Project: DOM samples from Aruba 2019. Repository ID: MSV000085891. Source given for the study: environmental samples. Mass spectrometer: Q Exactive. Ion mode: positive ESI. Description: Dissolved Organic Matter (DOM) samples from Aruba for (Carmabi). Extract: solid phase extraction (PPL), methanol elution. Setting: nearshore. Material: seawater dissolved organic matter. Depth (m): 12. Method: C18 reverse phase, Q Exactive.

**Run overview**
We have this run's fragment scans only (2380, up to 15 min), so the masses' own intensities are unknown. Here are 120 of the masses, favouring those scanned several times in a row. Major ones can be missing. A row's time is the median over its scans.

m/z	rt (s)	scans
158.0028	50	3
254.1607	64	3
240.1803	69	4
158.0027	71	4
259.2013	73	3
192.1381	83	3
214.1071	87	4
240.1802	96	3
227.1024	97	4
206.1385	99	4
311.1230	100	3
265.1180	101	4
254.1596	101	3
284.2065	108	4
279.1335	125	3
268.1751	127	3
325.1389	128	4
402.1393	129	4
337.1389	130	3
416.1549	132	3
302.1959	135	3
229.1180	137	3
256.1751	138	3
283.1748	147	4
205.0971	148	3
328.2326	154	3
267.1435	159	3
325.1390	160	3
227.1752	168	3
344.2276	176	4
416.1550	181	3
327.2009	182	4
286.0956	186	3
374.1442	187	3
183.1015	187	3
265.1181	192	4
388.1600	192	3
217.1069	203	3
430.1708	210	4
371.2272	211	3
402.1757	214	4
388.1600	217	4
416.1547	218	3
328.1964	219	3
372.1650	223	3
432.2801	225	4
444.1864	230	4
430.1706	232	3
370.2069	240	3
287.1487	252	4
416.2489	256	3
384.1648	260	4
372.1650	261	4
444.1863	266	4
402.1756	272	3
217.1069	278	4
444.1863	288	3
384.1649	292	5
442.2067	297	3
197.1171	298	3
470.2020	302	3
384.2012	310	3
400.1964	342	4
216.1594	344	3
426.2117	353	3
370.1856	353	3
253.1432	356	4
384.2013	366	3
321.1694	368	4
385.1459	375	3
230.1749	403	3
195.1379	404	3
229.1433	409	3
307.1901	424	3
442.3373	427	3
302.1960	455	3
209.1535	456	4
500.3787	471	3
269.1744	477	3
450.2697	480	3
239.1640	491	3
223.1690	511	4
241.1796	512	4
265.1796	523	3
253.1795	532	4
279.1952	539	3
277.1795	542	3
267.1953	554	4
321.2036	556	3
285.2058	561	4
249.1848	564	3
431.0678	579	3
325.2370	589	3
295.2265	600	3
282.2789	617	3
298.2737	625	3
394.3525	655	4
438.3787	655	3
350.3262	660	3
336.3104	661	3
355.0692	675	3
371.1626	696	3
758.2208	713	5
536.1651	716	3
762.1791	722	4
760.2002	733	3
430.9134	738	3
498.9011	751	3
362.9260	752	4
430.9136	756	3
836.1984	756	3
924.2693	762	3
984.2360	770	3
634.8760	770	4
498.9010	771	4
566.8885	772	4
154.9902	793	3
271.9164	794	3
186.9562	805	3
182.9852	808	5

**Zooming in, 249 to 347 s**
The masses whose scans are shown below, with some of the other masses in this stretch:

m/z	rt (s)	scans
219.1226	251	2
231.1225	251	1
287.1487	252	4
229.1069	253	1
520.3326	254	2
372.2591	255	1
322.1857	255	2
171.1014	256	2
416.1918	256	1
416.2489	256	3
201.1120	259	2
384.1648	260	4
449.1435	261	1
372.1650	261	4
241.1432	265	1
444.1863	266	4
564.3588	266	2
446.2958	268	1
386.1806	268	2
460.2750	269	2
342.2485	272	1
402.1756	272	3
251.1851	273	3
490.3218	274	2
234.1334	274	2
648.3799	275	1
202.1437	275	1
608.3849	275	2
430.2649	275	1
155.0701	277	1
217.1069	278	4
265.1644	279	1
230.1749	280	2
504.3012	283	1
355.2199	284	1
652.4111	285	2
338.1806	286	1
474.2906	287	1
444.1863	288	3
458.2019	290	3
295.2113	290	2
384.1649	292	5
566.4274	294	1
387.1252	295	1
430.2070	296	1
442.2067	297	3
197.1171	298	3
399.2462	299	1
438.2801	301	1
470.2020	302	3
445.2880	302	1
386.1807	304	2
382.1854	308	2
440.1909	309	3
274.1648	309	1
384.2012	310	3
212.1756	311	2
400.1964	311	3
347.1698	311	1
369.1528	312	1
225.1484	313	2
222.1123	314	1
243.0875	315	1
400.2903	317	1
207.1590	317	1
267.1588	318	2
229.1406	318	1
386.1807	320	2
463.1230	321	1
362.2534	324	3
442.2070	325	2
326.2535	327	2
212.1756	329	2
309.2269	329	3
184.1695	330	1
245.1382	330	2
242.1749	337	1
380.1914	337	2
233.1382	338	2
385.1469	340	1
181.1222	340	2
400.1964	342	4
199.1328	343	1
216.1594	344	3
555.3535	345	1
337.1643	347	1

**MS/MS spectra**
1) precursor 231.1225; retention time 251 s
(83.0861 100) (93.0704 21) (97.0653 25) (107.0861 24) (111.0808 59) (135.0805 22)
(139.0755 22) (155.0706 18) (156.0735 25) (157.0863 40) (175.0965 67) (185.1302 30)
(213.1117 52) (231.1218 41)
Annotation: Tentatively the lipid MG 8:1;O2 (C11H20O6, [M+H-H2O]+). (p = 0.72).
Fragment ions:
- m/z 231.1218 C11H19O5+ (precursor)
- m/z 213.1117 C11H17O4+ loss of H2O
- m/z 175.0965 C8H15O4+ loss of C3H4O
- m/z 157.0863 C8H13O3+ loss of C3H6O2
- m/z 155.0706 C8H11O3+ loss of C3H8O2
- m/z 139.0755 C8H11O2+ loss of C3H8O3
- m/z 135.0805 C9H11O+
- m/z 111.0808 C7H11O+
- m/z 107.0861 C8H11+
- m/z 97.0653 C6H9O+
- m/z 93.0704 C7H9+
- m/z 83.0861 C6H11+

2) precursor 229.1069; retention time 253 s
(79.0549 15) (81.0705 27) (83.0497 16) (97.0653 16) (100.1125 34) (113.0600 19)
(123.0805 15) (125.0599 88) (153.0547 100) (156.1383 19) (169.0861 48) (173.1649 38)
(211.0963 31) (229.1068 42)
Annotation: The ion is C11H17O5+. (p = 1.00).
Fragment ions:
- m/z 229.1068 C11H17O5+ (precursor)
- m/z 211.0963 C11H15O4+ loss of H2O
- m/z 169.0861 C9H13O3+ loss of C2H4O2
- m/z 153.0547 C8H9O3+ loss of C3H8O2
- m/z 125.0599 C7H9O2+
- m/z 123.0805 C8H11O+
- m/z 113.0600 C6H9O2+
- m/z 97.0653 C6H9O+
- m/z 83.0497 C5H7O+
- m/z 81.0705 C6H9+
- m/z 79.0549 C6H7+

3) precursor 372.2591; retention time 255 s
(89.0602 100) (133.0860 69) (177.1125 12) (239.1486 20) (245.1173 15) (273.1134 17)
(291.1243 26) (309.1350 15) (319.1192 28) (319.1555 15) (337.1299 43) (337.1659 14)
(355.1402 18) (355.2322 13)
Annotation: Likely formula C16H34O8 ([M+NH4]+, ion C16H38NO8+). (p = 0.93). Likely class: Organooxygen compounds.
Fragment ions:
- m/z 355.2322 C16H35O8+ loss of NH3
- m/z 239.1486 C10H23O6+
- m/z 177.1125 C8H17O4+
- m/z 133.0860 C6H13O3+
- m/z 89.0602 C4H9O2+

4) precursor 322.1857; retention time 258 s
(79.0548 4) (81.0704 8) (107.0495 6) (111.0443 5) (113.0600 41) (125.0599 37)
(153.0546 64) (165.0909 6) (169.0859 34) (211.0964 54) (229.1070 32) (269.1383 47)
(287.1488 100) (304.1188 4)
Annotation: Likely formula C14H24O7 ([M+NH4]+, ion C14H28NO7+). (p = 0.98).
Fragment ions:
- m/z 287.1488 C14H23O6+ loss of H2O + NH3
- m/z 269.1383 C14H21O5+ loss of 2 H2O + NH3
- m/z 229.1070 C11H17O5+
- m/z 211.0964 C11H15O4+
- m/z 169.0859 C9H13O3+
- m/z 165.0909 C10H13O2+
- m/z 153.0546 C8H9O3+
- m/z 125.0599 C7H9O2+
- m/z 113.0600 C6H9O2+
- m/z 111.0443 C6H7O2+
- m/z 107.0495 C7H7O+
- m/z 81.0704 C6H9+
- m/z 79.0548 C6H7+

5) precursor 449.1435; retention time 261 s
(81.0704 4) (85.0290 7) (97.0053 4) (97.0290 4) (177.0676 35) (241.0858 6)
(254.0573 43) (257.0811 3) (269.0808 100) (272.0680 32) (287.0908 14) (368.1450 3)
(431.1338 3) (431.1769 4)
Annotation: Likely formula C22H24O10 ([M+H]+, ion C22H25O10+). (p = 0.92).
Fragment ions:
- m/z 287.0908 C16H15O5+
- m/z 272.0680 C15H12O5+•
- m/z 269.0808 C16H13O4+
- m/z 254.0573 C15H10O4+•
- m/z 241.0858 C15H13O3+
- m/z 85.0290 C4H5O2+

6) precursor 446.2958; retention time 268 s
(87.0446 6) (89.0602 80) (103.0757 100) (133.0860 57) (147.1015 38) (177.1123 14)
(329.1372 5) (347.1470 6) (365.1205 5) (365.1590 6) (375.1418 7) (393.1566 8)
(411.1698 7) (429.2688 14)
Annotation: Likely formula C19H40O10 ([M+NH4]+, ion C19H44NO10+). (p = 0.99). Likely class: Organooxygen compounds.
Fragment ions:
- m/z 429.2688 C19H41O10+ loss of NH3
- m/z 177.1123 C8H17O4+
- m/z 147.1015 C7H15O3+
- m/z 133.0860 C6H13O3+
- m/z 103.0757 C5H11O2+
- m/z 89.0602 C4H9O2+
- m/z 87.0446 C4H7O2+
Ranked candidates for C19H40O10 [M+NH4]+:
- 0.25 nonaethylene glycol monomethyl ether, COCCOCCOCCOCCOCCOCCOCCOCCOCCO
- 0.75 something else

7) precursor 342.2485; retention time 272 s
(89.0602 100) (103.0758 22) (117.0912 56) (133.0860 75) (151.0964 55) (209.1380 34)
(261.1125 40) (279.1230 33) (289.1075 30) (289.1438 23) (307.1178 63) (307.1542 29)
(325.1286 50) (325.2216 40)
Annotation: The ion is C15H36NO7+. (p = 0.98). Likely class: Organooxygen compounds.
Fragment ions:
- m/z 325.2216 C15H33O7+ loss of NH3
- m/z 209.1380 C9H21O5+
- m/z 151.0964 C6H15O4+
- m/z 133.0860 C6H13O3+
- m/z 117.0912 C6H13O2+
- m/z 103.0758 C5H11O2+
- m/z 89.0602 C4H9O2+

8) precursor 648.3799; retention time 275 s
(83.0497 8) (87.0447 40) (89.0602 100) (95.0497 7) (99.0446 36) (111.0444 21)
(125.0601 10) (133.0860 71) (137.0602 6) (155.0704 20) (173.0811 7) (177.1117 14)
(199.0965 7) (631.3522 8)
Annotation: Likely formula C28H54O15 ([M+NH4]+, ion C28H58NO15+). (p = 0.97).
Fragment ions:
- m/z 631.3522 C28H55O15+ loss of NH3
- m/z 199.0965 C10H15O4+
- m/z 177.1117 C8H17O4+
- m/z 173.0811 C8H13O4+
- m/z 155.0704 C8H11O3+
- m/z 137.0602 C8H9O2+
- m/z 133.0860 C6H13O3+
- m/z 125.0601 C7H9O2+
- m/z 111.0444 C6H7O2+
- m/z 99.0446 C5H7O2+
- m/z 95.0497 C6H7O+
- m/z 89.0602 C4H9O2+
- m/z 87.0447 C4H7O2+
- m/z 83.0497 C5H7O+
Ranked candidates for C28H54O15 [M+NH4]+:
- 0.14 OCCOCCOCCOCCOCCOCCOC1COC2C(OCCOCCOCCOCCOCCO)COC12 (in silico)
- 0.86 something else

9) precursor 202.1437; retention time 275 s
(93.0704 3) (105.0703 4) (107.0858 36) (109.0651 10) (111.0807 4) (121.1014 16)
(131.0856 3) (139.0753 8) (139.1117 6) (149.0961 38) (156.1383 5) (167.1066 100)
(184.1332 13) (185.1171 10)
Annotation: The ion is C10H20NO3+. (p = 1.00). Likely class: Lactones.
Fragment ions:
- m/z 185.1171 C10H17O3+ loss of NH3
- m/z 184.1332 C10H18NO2+ loss of H2O
- m/z 167.1066 C10H15O2+ loss of H2O + NH3
- m/z 156.1383 C9H18NO+ loss of CH2O2
- m/z 149.0961 C10H13O+ loss of 2 H2O + NH3
- m/z 139.1117 C9H15O+ loss of CH5NO2
- m/z 139.0753 C8H11O2+
- m/z 121.1014 C9H13+
- m/z 109.0651 C7H9O+
- m/z 107.0858 C8H11+

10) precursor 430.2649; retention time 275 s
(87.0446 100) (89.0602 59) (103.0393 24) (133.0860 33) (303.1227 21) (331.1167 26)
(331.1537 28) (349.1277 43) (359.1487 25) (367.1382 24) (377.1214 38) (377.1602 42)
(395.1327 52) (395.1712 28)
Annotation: Likely formula C18H36O10 ([M+NH4]+, ion C18H40NO10+). Much of the strong signal is not assigned to this ion.

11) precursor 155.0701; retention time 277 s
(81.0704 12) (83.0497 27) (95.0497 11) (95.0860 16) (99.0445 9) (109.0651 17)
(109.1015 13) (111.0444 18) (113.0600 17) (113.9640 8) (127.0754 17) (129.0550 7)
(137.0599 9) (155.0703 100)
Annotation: The ion is C8H11O3+. May be an in-source fragment. (p = 0.99).
Fragment ions:
- m/z 155.0703 C8H11O3+ (precursor)
- m/z 137.0599 C8H9O2+ loss of H2O
- m/z 129.0550 C6H9O3+ loss of C2H2
- m/z 127.0754 C7H11O2+ loss of CO
- m/z 113.0600 C6H9O2+ loss of C2H2O
- m/z 111.0444 C6H7O2+ loss of C2H4O
- m/z 109.0651 C7H9O+ loss of CH2O2
- m/z 99.0445 C5H7O2+ loss of C3H4O
- m/z 95.0497 C6H7O+ loss of C2H4O2
- m/z 83.0497 C5H7O+ loss of C3H4O2
- m/z 81.0704 C6H9+ loss of C2H2O3

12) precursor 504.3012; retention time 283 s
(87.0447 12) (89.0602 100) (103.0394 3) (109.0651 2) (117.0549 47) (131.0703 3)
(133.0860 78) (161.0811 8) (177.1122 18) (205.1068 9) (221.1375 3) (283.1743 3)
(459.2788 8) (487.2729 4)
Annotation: Likely formula C21H42O12 ([M+NH4]+, ion C21H46NO12+). (p = 0.97). Likely class: Carboxylic acids and derivatives.
Fragment ions:
- m/z 205.1068 C9H17O5+
- m/z 177.1122 C8H17O4+
- m/z 161.0811 C7H13O4+
- m/z 133.0860 C6H13O3+
- m/z 117.0549 C5H9O3+
- m/z 89.0602 C4H9O2+
- m/z 87.0447 C4H7O2+
Ranked candidates for C21H42O12 [M+NH4]+:
- 0.15 O=C(O)CCOCCOCCOCCOCCOCCOCCOCCOCCOCCO
- 0.07 COC(=O)COCCOCCOCCOCCOCCOCCOCCOCCOCCO
- 0.78 something else

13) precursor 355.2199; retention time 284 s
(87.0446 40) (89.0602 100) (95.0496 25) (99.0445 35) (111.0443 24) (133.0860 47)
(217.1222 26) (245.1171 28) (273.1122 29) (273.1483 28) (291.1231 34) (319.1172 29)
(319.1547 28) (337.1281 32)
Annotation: By mass alone: 133.0860 C6H13O3+, 111.0443 C6H7O2+, 99.0445 C5H7O2+, 95.0496 C6H7O+, 89.0602 C4H9O2+, 87.0446 C4H7O2+. Often a marker: 133.0860 (polyethylene glycol unit), 89.0602 (polyethylene glycol unit); isomers are possible. No formula scored well. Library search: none.

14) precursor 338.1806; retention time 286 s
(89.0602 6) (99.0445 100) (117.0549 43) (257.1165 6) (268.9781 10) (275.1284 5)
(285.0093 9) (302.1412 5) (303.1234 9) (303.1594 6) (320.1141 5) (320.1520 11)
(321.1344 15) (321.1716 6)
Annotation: Best ion formula, uncertain: C14H28NO8+. (p = 0.60).
Fragment ions:
- m/z 117.0549 C5H9O3+
- m/z 99.0445 C5H7O2+
- m/z 89.0602 C4H9O2+

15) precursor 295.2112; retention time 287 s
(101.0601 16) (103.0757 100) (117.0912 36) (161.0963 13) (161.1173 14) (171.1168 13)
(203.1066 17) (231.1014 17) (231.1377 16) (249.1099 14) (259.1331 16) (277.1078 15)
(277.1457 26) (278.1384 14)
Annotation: Likely formula C14H30O6 ([M+H]+, ion C14H31O6+). (p = 0.93).
Fragment ions:
- m/z 161.1173 C8H17O3+
- m/z 161.0963 C11H13O+
- m/z 117.0912 C6H13O2+
- m/z 103.0757 C5H11O2+
- m/z 101.0601 C5H9O2+

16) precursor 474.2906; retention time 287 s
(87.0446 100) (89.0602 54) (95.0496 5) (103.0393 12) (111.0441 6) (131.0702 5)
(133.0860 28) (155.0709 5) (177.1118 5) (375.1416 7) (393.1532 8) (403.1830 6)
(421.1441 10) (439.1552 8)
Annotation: Likely formula C20H40O11 ([M+NH4]+, ion C20H44NO11+). (p = 0.90). Likely class: Organooxygen compounds.
Fragment ions:
- m/z 177.1118 C8H17O4+
- m/z 155.0709 C8H11O3+
- m/z 133.0860 C6H13O3+
- m/z 131.0702 C6H11O3+
- m/z 111.0441 C6H7O2+
- m/z 103.0393 C4H7O3+
- m/z 95.0496 C6H7O+
- m/z 89.0602 C4H9O2+
- m/z 87.0446 C4H7O2+
Ranked candidates for C20H40O11 [M+NH4]+:
- 0.23 CC(=O)OCCOCCOCCOCCOCCOCCOCCOCCOCCO (in silico)
- 0.77 something else

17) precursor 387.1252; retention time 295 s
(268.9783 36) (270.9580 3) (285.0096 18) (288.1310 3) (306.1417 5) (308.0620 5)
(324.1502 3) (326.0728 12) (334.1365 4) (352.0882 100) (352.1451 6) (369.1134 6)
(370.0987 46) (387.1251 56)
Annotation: Mass differences fit NH3 to 370.0987, H2O + NH3 to 352.0882. Ranked ion formulas (unconfirmed): C13H27N2O7S2+, score 0.13. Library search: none.

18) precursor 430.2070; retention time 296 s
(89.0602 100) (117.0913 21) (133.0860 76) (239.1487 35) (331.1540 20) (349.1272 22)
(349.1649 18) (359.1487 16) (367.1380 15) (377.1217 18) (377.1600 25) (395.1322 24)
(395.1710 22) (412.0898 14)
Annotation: Likely formula C20H28O9 ([M+NH4]+, ion C20H32NO9+). (p = 0.87).
Fragment ions:
- m/z 395.1710 C20H27O8+ loss of H2O + NH3
- m/z 377.1600 C20H25O7+ loss of 2 H2O + NH3
- m/z 367.1380 C18H23O8+
- m/z 359.1487 C20H23O6+
- m/z 349.1649 C19H25O6+
- m/z 331.1540 C19H23O5+
- m/z 239.1487 C10H23O6+
- m/z 133.0860 C6H13O3+
- m/z 117.0913 C6H13O2+
- m/z 89.0602 C4H9O2+

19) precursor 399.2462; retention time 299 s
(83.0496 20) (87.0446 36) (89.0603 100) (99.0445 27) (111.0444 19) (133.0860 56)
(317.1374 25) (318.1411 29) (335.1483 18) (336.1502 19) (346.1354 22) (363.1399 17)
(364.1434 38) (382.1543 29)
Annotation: By mass alone: 133.0860 C6H13O3+, 111.0444 C6H7O2+, 99.0445 C5H7O2+, 89.0603 C4H9O2+, 87.0446 C4H7O2+, 83.0496 C5H7O+. Often a marker: 133.0860 (polyethylene glycol unit), 89.0603 (polyethylene glycol unit); isomers are possible. No formula scored well. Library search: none.

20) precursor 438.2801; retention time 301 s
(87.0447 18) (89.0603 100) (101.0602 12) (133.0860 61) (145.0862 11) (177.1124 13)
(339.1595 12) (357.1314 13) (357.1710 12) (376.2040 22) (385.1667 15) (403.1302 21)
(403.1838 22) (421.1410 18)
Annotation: By mass alone: 145.0862 C7H13O3+, 133.0860 C6H13O3+, 101.0602 C5H9O2+, 89.0603 C4H9O2+. Often a marker: 133.0860 (polyethylene glycol unit), 89.0603 (polyethylene glycol unit); isomers are possible. No formula scored well. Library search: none.

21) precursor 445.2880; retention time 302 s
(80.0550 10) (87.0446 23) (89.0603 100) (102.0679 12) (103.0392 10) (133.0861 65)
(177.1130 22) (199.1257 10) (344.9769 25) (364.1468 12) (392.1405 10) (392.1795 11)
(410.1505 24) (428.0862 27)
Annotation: By mass alone: 133.0861 C6H13O3+, 103.0392 C4H7O3+, 89.0603 C4H9O2+, 87.0446 C4H7O2+. Often a marker: 133.0861 (polyethylene glycol unit), 89.0603 (polyethylene glycol unit); isomers are possible. No formula scored well. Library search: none.

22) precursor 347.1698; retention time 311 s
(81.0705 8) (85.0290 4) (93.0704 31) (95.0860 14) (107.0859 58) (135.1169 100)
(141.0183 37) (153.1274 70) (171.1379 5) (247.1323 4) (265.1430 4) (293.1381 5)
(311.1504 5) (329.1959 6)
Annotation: Likely formula C16H26O8 ([M+H]+, ion C16H27O8+). (p = 0.85).
Fragment ions:
- m/z 293.1381 C16H21O5+ loss of 3 H2O
- m/z 265.1430 C15H21O4+
- m/z 171.1379 C10H19O2+
- m/z 153.1274 C10H17O+
- m/z 141.0183 C6H5O4+
- m/z 135.1169 C10H15+
- m/z 107.0859 C8H11+
- m/z 95.0860 C7H11+
- m/z 93.0704 C7H9+
- m/z 85.0290 C4H5O2+
- m/z 81.0705 C6H9+

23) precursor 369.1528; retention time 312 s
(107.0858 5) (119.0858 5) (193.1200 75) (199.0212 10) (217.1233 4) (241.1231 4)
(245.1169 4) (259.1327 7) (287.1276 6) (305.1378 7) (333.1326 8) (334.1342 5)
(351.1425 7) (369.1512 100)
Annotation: Comes out with scan 22, and together they fit one molecule, C16H26O8, as [M+H]+ there and [M+Na]+ here. Going by this scan only: Mass differences fit 2 H2O to 333.1326. By mass alone: 119.0858 C9H11+, 107.0858 C8H11+. No formula scored well. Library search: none.

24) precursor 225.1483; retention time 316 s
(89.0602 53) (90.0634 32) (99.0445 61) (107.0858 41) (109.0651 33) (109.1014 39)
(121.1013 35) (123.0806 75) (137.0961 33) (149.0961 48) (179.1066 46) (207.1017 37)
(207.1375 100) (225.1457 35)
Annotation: Likely formula C13H20O3 ([M+H]+, ion C13H21O3+). (p = 0.87).
Fragment ions:
- m/z 207.1375 C13H19O2+ loss of H2O
- m/z 179.1066 C11H15O2+ loss of C2H6O
- m/z 149.0961 C10H13O+ loss of C3H8O2
- m/z 137.0961 C9H13O+ loss of C4H8O2
- m/z 123.0806 C8H11O+
- m/z 121.1013 C9H13+
- m/z 109.1014 C8H13+
- m/z 109.0651 C7H9O+
- m/z 107.0858 C8H11+
- m/z 99.0445 C5H7O2+

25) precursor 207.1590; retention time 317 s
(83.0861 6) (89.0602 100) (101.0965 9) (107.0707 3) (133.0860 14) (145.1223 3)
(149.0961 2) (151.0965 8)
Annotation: C10H22O4, seen as [M+H]+; assigned to Triethylene glycol monobutyl ether, CCCCOCCOCCOCCO. (p = 0.98). Likely class: Organooxygen compounds.
Fragment ions:
- m/z 151.0965 C6H15O4+ loss of C4H8
- m/z 133.0860 C6H13O3+ loss of C4H10O
- m/z 101.0965 C6H13O+
- m/z 89.0602 C4H9O2+
- m/z 83.0861 C6H11+
Ranked candidates for C10H22O4 [M+H]+:
- 0.98 Triethylene glycol monobutyl ether, CCCCOCCOCCOCCO
- 0.02 something else

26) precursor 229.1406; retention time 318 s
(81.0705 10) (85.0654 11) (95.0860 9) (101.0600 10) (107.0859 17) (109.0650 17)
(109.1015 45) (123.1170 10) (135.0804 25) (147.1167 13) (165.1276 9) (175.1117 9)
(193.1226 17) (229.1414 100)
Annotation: Comes out with scan 25, and the two masses fit one molecule, C10H22O4, as [M+H]+ there and [M+Na]+ here. [M+Na]+ of C10H22O4; a weak lead is Triethylene glycol monobutyl ether, CCCCOCCOCCOCCO or something close to it. (p = 0.56). Likely class: Organooxygen compounds. Another ion of the same compound would help confirm this.
Fragment ions:
- m/z 229.1414 C10H22NaO4+ (precursor)
- m/z 123.1170 C9H15+
- m/z 109.1015 C8H13+
- m/z 109.0650 C7H9O+
- m/z 107.0859 C8H11+
- m/z 101.0600 C5H9O2+
- m/z 95.0860 C7H11+
- m/z 85.0654 C5H9O+
- m/z 81.0705 C6H9+

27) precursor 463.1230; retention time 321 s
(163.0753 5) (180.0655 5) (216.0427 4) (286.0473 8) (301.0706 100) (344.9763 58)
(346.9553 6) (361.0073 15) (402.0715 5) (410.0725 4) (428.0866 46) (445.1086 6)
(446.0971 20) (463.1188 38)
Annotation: The ion is C22H23O11+.

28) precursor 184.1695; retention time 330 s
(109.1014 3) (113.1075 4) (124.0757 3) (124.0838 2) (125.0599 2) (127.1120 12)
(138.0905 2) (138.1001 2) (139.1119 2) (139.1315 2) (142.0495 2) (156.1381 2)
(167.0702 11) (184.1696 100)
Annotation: Likely formula C11H21NO ([M+H]+, ion C11H22NO+).

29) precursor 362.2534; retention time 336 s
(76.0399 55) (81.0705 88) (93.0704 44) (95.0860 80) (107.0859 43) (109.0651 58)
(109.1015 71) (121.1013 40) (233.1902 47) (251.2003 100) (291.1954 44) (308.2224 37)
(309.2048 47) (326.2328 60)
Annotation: Likely formula C18H35NO6 ([M+H]+, ion C18H36NO6+). (p = 0.88).
Fragment ions:
- m/z 326.2328 C18H32NO4+ loss of 2 H2O
- m/z 308.2224 C18H30NO3+ loss of 3 H2O
- m/z 291.1954 C18H27O3+
- m/z 251.2003 C16H27O2+
- m/z 233.1902 C16H25O+
- m/z 121.1013 C9H13+
- m/z 109.1015 C8H13+
- m/z 109.0651 C7H9O+
- m/z 107.0859 C8H11+
- m/z 95.0860 C7H11+
- m/z 93.0704 C7H9+
- m/z 81.0705 C6H9+
- m/z 76.0399 C2H6NO2+
Ranked candidates for C18H35NO6 [M+H]+:
- 0.13 O=C(O)CNC(=O)CCCCCCCC(O)C(O)CCCCCCO (in silico)
- 0.87 something else

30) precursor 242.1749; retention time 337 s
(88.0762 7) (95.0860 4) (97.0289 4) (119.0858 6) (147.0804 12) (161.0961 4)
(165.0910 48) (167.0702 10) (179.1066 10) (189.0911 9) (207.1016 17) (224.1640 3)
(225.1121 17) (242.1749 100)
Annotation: Likely formula C13H20O3 ([M+NH4]+, ion C13H24NO3+). (p = 0.82).
Fragment ions:
- m/z 242.1749 C13H24NO3+ (precursor)
- m/z 224.1640 C13H22NO2+ loss of H2O
- m/z 179.1066 C11H15O2+
- m/z 165.0910 C10H13O2+
- m/z 161.0961 C11H13O+
- m/z 147.0804 C10H11O+
- m/z 119.0858 C9H11+
- m/z 97.0289 C5H5O2+
- m/z 95.0860 C7H11+

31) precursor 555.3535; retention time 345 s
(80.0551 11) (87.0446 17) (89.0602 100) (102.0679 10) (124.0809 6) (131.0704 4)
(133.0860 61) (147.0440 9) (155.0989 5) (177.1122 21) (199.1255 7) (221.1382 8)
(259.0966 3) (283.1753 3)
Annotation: By mass alone: 133.0860 C6H13O3+, 89.0602 C4H9O2+, 87.0446 C4H7O2+. Often a marker: 133.0860 (polyethylene glycol unit), 89.0602 (polyethylene glycol unit); isomers are possible. Ranked ion formulas (unconfirmed): C30H51O9+, score 0.16. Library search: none.

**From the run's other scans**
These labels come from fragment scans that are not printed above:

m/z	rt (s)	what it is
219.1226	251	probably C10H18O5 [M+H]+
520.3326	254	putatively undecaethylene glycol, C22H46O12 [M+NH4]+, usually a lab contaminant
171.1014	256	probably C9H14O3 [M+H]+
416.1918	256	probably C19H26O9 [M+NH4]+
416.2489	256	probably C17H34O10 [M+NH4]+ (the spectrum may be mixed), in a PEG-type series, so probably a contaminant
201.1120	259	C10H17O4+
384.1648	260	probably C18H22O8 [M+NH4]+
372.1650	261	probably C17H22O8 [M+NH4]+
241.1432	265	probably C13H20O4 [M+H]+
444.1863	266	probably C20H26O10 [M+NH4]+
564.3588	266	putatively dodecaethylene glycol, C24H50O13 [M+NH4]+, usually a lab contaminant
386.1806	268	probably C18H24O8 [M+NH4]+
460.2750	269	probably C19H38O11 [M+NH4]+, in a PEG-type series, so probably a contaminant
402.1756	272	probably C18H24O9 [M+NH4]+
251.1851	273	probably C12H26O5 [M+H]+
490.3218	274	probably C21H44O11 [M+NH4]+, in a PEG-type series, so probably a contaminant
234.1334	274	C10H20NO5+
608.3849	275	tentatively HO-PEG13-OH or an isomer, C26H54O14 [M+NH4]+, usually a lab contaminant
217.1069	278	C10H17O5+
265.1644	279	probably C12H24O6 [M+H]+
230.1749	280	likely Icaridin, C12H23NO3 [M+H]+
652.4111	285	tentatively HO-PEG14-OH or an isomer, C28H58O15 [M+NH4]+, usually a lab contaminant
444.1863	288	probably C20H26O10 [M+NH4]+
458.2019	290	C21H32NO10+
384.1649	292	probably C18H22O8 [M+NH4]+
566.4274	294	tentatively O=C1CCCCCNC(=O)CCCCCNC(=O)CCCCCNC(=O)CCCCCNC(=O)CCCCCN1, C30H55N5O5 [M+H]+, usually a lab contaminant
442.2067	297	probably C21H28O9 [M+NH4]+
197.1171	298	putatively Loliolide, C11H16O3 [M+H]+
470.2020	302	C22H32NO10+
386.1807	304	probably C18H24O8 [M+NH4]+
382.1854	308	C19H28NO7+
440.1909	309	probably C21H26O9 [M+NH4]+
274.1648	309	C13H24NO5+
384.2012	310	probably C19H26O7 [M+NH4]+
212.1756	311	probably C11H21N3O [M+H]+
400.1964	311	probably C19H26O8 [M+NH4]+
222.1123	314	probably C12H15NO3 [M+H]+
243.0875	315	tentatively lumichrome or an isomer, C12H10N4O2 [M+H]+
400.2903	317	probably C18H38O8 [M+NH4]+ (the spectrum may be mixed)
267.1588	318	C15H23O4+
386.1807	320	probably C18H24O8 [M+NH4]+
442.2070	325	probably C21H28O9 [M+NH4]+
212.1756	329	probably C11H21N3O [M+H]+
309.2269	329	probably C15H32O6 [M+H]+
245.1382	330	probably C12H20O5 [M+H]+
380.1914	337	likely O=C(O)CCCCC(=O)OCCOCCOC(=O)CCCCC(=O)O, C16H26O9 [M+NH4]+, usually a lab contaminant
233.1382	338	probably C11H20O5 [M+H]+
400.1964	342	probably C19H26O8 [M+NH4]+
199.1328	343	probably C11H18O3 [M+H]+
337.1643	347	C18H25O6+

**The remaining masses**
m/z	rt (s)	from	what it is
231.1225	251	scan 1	tentatively MG 8:1;O2, C11H20O6 [M+H-H2O]+
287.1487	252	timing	probably [M+H-H2O]+ of the molecule that gives 322.1857 (C14H24O7)
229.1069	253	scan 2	C11H17O5+
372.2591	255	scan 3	probably C16H34O8 [M+NH4]+
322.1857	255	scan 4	probably C14H24O7 [M+NH4]+
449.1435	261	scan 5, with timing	probably C22H24O10 [M+H]+, though it may just be [M+Na]+ of the molecule that gives 444.1863 (C20H26O10)
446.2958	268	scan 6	probably C19H40O10 [M+NH4]+, in a PEG-type series, so probably a contaminant
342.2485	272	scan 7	C15H36NO7+
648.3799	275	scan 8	probably C28H54O15 [M+NH4]+
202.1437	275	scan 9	C10H20NO3+
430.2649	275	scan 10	probably C18H36O10 [M+NH4]+ (the spectrum may be mixed)
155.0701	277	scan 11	C8H11O3+
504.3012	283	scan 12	probably C21H42O12 [M+NH4]+, in a PEG-type series, so probably a contaminant
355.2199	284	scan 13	unknown
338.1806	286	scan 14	tentatively C14H28NO8+
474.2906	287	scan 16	probably C20H40O11 [M+NH4]+
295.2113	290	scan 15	probably C14H30O6 [M+H]+
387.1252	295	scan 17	unknown
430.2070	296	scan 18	probably C20H28O9 [M+NH4]+
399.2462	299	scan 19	unknown
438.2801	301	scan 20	unknown
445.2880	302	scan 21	unknown
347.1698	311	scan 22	probably C16H26O8 [M+H]+
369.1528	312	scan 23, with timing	probably [M+Na]+ of the molecule that gives 347.1698 (C16H26O8)
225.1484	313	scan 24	probably C13H20O3 [M+H]+
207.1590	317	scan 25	Triethylene glycol monobutyl ether, C10H22O4 [M+H]+, usually a lab contaminant
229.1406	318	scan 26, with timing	probably [M+Na]+ of the molecule that gives 207.1590 (Triethylene glycol monobutyl ether), usually a lab contaminant
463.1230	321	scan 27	probably C22H23O11+
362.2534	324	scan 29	probably C18H35NO6 [M+H]+
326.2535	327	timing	probably [M+NH4]+ of the molecule that gives 309.2269 (C15H32O6)
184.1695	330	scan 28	probably C11H21NO [M+H]+
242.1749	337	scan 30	probably C13H20O3 [M+NH4]+
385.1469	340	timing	probably [M+Na]+ of the molecule that gives 380.1914 (likely O=C(O)CCCCC(=O)OCCOCCOC(=O)CCCCC(=O)O), usually a lab contaminant
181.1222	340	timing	probably [M+H-H2O]+ of the molecule that gives 199.1328 (C11H18O3)
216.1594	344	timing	probably [M+NH4]+ of the molecule that gives 199.1328 (C11H18O3)
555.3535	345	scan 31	unknown

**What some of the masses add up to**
- At 255 s, 2 masses probably come from one molecule, C14H24O7: 322.1857 [M+NH4]+ and 287.1487 [M+H-H2O]+.
- At 311 s, 2 masses probably come from one molecule, C16H26O8: 347.1698 [M+H]+ and 369.1528 [M+Na]+.
- At 317 s, 2 masses probably come from one molecule, Triethylene glycol monobutyl ether (C10H22O4), usually a lab contaminant: 207.1590 [M+H]+ and 229.1406 [M+Na]+.
- At 329 s, 2 masses probably come from one molecule, C15H32O6: 309.2269 [M+H]+ and 326.2535 [M+NH4]+.
- At 337 s, 2 masses probably come from one molecule, likely O=C(O)CCCCC(=O)OCCOCCOC(=O)CCCCC(=O)O (C16H26O9), usually a lab contaminant: 380.1914 [M+NH4]+ and 385.1469 [M+Na]+.
- At 343 s, 3 masses probably come from one molecule, C11H18O3: 199.1328 [M+H]+, 216.1594 [M+NH4]+ and 181.1222 [M+H-H2O]+.